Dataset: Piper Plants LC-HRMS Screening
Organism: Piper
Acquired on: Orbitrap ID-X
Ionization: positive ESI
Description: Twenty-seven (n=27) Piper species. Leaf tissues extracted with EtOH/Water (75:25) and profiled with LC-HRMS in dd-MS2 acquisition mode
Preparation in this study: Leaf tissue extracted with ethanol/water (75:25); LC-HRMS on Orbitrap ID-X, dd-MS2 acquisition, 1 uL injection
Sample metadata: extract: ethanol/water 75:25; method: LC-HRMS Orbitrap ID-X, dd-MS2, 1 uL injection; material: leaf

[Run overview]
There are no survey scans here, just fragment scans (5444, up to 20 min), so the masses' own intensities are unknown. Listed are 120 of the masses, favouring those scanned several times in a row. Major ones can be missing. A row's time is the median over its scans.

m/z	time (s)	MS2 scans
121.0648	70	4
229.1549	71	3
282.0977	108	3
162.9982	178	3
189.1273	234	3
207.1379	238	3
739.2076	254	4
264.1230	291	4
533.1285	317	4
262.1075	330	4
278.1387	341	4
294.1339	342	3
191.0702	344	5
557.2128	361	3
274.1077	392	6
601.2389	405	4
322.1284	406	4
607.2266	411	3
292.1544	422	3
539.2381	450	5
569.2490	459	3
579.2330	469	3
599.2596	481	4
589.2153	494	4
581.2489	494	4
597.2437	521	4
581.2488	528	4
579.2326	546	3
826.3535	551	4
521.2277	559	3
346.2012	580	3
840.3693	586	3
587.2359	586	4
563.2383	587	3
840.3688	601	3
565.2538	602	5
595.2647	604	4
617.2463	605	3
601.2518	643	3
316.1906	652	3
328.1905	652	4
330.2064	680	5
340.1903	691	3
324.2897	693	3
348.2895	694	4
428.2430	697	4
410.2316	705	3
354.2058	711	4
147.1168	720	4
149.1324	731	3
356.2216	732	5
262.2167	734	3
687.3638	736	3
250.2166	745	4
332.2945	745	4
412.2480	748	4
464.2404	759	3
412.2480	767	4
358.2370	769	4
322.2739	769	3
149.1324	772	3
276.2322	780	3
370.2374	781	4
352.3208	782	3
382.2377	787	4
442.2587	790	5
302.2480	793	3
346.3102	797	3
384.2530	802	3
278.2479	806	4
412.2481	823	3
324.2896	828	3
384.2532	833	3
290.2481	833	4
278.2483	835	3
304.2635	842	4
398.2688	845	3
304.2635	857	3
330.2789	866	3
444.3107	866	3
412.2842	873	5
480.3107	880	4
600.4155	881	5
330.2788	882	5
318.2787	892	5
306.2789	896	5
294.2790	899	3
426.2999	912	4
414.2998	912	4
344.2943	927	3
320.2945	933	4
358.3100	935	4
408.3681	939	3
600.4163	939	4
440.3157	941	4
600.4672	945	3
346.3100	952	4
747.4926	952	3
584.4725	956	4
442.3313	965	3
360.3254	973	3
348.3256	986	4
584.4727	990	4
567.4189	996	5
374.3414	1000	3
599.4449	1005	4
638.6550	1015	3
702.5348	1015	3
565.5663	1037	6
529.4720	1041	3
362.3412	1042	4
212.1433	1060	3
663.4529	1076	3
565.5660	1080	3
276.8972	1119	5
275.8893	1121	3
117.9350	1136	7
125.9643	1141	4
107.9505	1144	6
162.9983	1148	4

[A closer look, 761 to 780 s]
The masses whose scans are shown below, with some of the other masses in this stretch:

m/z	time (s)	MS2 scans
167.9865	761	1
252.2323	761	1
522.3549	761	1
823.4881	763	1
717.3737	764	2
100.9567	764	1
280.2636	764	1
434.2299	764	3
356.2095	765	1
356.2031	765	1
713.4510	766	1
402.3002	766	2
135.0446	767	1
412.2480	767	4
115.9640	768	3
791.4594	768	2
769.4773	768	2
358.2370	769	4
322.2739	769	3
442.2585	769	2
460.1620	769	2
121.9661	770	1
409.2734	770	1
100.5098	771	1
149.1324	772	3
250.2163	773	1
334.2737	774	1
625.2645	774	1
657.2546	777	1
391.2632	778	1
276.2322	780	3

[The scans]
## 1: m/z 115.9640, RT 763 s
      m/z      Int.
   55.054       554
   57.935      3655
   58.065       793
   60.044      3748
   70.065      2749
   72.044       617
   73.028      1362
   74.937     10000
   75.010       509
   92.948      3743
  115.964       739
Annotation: Probably not a sample metabolite as such: nickel adduct ion, NiC2H4NO+.

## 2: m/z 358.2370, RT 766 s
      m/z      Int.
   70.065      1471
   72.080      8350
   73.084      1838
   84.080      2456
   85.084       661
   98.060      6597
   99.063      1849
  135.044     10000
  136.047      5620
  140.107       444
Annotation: Likely formula C22H31NO3 ([M+H]+, ion C22H32NO3+). Likely class: Benzodioxoles.
Peak assignments: 140.107 C8H14NO+; 135.044 C8H7O2+; 98.060 C5H8NO+; 84.080 C5H10N+; 72.080 C4H10N+; 70.065 C4H8N+
Ranked candidates for C22H31NO3 [M+H]+: 0.21 O=C(CCCCCCCCC=Cc1ccc2c(c1)OCO2)N1CCCC1 (in silico); 0.79 not listed

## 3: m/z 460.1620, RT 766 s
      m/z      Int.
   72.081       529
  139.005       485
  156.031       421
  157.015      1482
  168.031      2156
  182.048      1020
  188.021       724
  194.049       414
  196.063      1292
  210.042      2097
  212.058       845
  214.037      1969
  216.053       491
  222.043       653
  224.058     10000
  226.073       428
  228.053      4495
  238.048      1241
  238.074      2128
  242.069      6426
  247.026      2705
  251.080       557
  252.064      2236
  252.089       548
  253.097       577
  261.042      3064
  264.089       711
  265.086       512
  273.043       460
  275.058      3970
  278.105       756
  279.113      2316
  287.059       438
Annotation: Low-mass fragments fit 72.081 C4H10N+. Formula: undetermined. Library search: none.

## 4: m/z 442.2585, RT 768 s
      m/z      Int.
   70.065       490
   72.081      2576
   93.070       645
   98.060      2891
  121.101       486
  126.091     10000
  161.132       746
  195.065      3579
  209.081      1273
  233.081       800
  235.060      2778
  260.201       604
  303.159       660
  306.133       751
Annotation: Likely formula C26H35NO5 ([M+H]+, ion C26H36NO5+).
Peak assignments: 306.133 C16H20NO5+; 303.159 C18H23O4+; 260.201 C17H26NO+; 235.060 C12H11O5+; 233.081 C13H13O4+; 209.081 C11H13O4+; 195.065 C10H11O4+; 161.132 C12H17+; 126.091 C7H12NO+; 121.101 C9H13+; 98.060 C5H8NO+; 93.070 C7H9+; 72.081 C4H10N+; 70.065 C4H8N+

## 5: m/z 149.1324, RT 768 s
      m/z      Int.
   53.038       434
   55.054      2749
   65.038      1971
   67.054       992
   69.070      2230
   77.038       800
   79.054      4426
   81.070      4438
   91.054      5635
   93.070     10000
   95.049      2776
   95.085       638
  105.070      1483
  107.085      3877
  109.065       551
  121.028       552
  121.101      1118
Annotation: The ion is C11H17+.
Peak assignments: 121.101 C9H13+ (loss of C2H4); 107.085 C8H11+ (loss of C3H6); 105.070 C8H9+ (loss of C3H8); 95.085 C7H11+ (loss of C4H6); 93.070 C7H9+ (loss of C4H8); 91.054 C7H7+ (loss of C4H10); 81.070 C6H9+ (loss of C5H8); 79.054 C6H7+ (loss of C5H10); 77.038 C6H5+ (loss of C5H12); 69.070 C5H9+ (loss of C6H8); 67.054 C5H7+ (loss of C6H10); 65.038 C5H5+ (loss of C6H12); 55.054 C4H7+ (loss of C7H10); 53.038 C4H5+ (loss of C7H12)

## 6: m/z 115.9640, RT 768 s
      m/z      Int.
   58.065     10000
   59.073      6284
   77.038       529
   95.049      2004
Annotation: Probably not a sample metabolite as such: nickel adduct ion, NiC2H4NO+. This scan alone may not settle the call.

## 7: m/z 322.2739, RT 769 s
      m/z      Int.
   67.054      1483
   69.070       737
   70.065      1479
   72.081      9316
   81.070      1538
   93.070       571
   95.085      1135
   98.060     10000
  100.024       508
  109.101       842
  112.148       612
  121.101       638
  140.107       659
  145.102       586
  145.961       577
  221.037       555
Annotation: Likely formula C20H35NO2 ([M+H]+, ion C20H36NO2+).
Peak assignments: 140.107 C8H14NO+; 121.101 C9H13+; 109.101 C8H13+; 98.060 C5H8NO+; 95.085 C7H11+; 93.070 C7H9+; 81.070 C6H9+; 72.081 C4H10N+; 70.065 C4H8N+; 69.070 C5H9+; 67.054 C5H7+

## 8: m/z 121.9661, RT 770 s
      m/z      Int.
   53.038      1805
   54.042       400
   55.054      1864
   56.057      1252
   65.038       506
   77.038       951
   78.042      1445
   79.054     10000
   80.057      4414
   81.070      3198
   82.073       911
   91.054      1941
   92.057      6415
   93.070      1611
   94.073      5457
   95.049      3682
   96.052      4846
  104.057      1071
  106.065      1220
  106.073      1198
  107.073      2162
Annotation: Formula: undetermined. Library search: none.

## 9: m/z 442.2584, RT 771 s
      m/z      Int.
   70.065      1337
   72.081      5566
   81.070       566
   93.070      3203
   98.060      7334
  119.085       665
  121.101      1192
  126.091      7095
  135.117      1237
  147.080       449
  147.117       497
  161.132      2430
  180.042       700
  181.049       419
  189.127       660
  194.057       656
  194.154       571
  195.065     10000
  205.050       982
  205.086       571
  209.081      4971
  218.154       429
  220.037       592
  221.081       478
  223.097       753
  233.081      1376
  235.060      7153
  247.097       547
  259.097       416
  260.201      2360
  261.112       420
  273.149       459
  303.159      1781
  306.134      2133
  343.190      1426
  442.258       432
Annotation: Likely formula C26H35NO5 ([M+H]+, ion C26H36NO5+).
Peak assignments: 442.258 C26H36NO5+ (precursor); 343.190 C21H27O4+ (loss of C5H9NO); 306.134 C16H20NO5+; 303.159 C18H23O4+; 273.149 C17H21O3+; 261.112 C15H17O4+; 260.201 C17H26NO+; 259.097 C15H15O4+; 247.097 C14H15O4+; 235.060 C12H11O5+; 233.081 C13H13O4+; 223.097 C12H15O4+; 221.081 C12H13O4+; 218.154 C14H20NO+; 209.081 C11H13O4+; 205.086 C12H13O3+; 205.050 C11H9O4+; 195.065 C10H11O4+; 194.154 C12H20NO+; 189.127 C13H17O+; 181.049 C9H9O4+; 161.132 C12H17+; 147.117 C11H15+; 147.080 C10H11O+; 135.117 C10H15+; 126.091 C7H12NO+; 121.101 C9H13+; 119.085 C9H11+; 98.060 C5H8NO+; 93.070 C7H9+; 81.070 C6H9+; 72.081 C4H10N+; 70.065 C4H8N+

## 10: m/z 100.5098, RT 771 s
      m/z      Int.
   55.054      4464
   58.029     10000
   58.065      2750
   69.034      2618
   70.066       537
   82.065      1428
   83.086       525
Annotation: Formula: undetermined. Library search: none.

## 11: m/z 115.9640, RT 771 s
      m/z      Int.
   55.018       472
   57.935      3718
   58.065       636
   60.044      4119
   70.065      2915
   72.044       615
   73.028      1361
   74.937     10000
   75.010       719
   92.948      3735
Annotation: Probably not a sample metabolite as such: nickel adduct ion, NiC2H4NO+.

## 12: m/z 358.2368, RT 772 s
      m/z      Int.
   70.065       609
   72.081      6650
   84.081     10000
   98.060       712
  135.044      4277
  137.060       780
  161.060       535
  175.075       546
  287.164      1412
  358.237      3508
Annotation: Likely formula C22H31NO3 ([M+H]+, ion C22H32NO3+). Likely class: Benzodioxoles.
Peak assignments: 358.237 C22H32NO3+ (precursor); 287.164 C18H23O3+ (loss of C4H9N); 175.075 C11H11O2+; 161.060 C10H9O2+; 137.060 C8H9O2+; 135.044 C8H7O2+; 98.060 C5H8NO+; 84.081 C5H10N+; 72.081 C4H10N+; 70.065 C4H8N+
Ranked candidates for C22H31NO3 [M+H]+: 0.21 O=C(CCCCCCCCC=Cc1ccc2c(c1)OCO2)N1CCCC1 (in silico); 0.79 not listed

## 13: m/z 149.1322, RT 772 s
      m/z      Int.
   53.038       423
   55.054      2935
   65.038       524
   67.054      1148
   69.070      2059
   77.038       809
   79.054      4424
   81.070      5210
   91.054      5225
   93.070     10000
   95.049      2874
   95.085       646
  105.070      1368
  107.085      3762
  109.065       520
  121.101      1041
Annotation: The ion is C11H17+.
Peak assignments: 121.101 C9H13+ (loss of C2H4); 107.085 C8H11+ (loss of C3H6); 105.070 C8H9+ (loss of C3H8); 95.085 C7H11+ (loss of C4H6); 93.070 C7H9+ (loss of C4H8); 91.054 C7H7+ (loss of C4H10); 81.070 C6H9+ (loss of C5H8); 79.054 C6H7+ (loss of C5H10); 77.038 C6H5+ (loss of C5H12); 69.070 C5H9+ (loss of C6H8); 67.054 C5H7+ (loss of C6H10); 65.038 C5H5+ (loss of C6H12); 55.054 C4H7+ (loss of C7H10); 53.038 C4H5+ (loss of C7H12)

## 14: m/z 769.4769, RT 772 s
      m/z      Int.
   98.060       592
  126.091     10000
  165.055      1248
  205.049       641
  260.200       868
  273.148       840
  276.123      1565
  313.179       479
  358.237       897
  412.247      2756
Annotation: Low-mass fragments fit 126.091 C7H12NO+, 98.060 C5H8NO+. Formula: undetermined. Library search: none.

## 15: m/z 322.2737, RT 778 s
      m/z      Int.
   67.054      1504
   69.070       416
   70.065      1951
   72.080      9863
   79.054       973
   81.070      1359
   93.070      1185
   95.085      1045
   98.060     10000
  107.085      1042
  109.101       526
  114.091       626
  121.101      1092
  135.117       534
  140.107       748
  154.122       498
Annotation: Likely formula C20H35NO2 ([M+H]+, ion C20H36NO2+).
Peak assignments: 154.122 C9H16NO+; 140.107 C8H14NO+; 135.117 C10H15+; 121.101 C9H13+; 114.091 C6H12NO+; 109.101 C8H13+; 107.085 C8H11+; 98.060 C5H8NO+; 95.085 C7H11+; 93.070 C7H9+; 81.070 C6H9+; 79.054 C6H7+; 72.080 C4H10N+; 70.065 C4H8N+; 69.070 C5H9+; 67.054 C5H7+

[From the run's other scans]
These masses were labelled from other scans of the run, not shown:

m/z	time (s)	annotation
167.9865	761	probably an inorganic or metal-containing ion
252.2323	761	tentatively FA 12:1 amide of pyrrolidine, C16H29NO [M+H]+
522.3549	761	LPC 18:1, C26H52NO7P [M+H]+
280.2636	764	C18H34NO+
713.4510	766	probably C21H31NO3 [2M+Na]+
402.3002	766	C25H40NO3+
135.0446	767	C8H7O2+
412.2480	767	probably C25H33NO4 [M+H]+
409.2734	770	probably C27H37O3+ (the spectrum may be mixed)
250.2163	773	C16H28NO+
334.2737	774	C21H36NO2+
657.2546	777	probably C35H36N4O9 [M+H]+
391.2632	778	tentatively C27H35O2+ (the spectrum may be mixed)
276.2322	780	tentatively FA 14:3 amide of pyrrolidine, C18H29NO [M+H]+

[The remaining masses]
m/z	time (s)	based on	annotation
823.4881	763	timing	probably [2M+H]+ of the molecule that gives 412.2480 (C25H33NO4)
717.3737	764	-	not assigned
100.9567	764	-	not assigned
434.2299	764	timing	probably [M+Na]+ of the molecule that gives 412.2480 (C25H33NO4)
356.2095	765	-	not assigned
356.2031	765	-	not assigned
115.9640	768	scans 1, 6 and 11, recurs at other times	probably a nickel adduct ion (perhaps background, or a peak's tail)
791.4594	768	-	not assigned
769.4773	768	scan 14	not assigned
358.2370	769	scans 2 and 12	probably C22H31NO3 [M+H]+
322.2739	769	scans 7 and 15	probably C20H35NO2 [M+H]+
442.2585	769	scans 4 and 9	probably C26H35NO5 [M+H]+
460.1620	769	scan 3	not assigned
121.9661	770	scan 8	not assigned
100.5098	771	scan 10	not assigned
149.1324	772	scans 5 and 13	C11H17+
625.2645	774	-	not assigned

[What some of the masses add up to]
- At 767 s, 3 masses probably come from one molecule, C25H33NO4: 412.2480 [M+H]+, 434.2299 [M+Na]+ and 823.4881 [2M+H]+.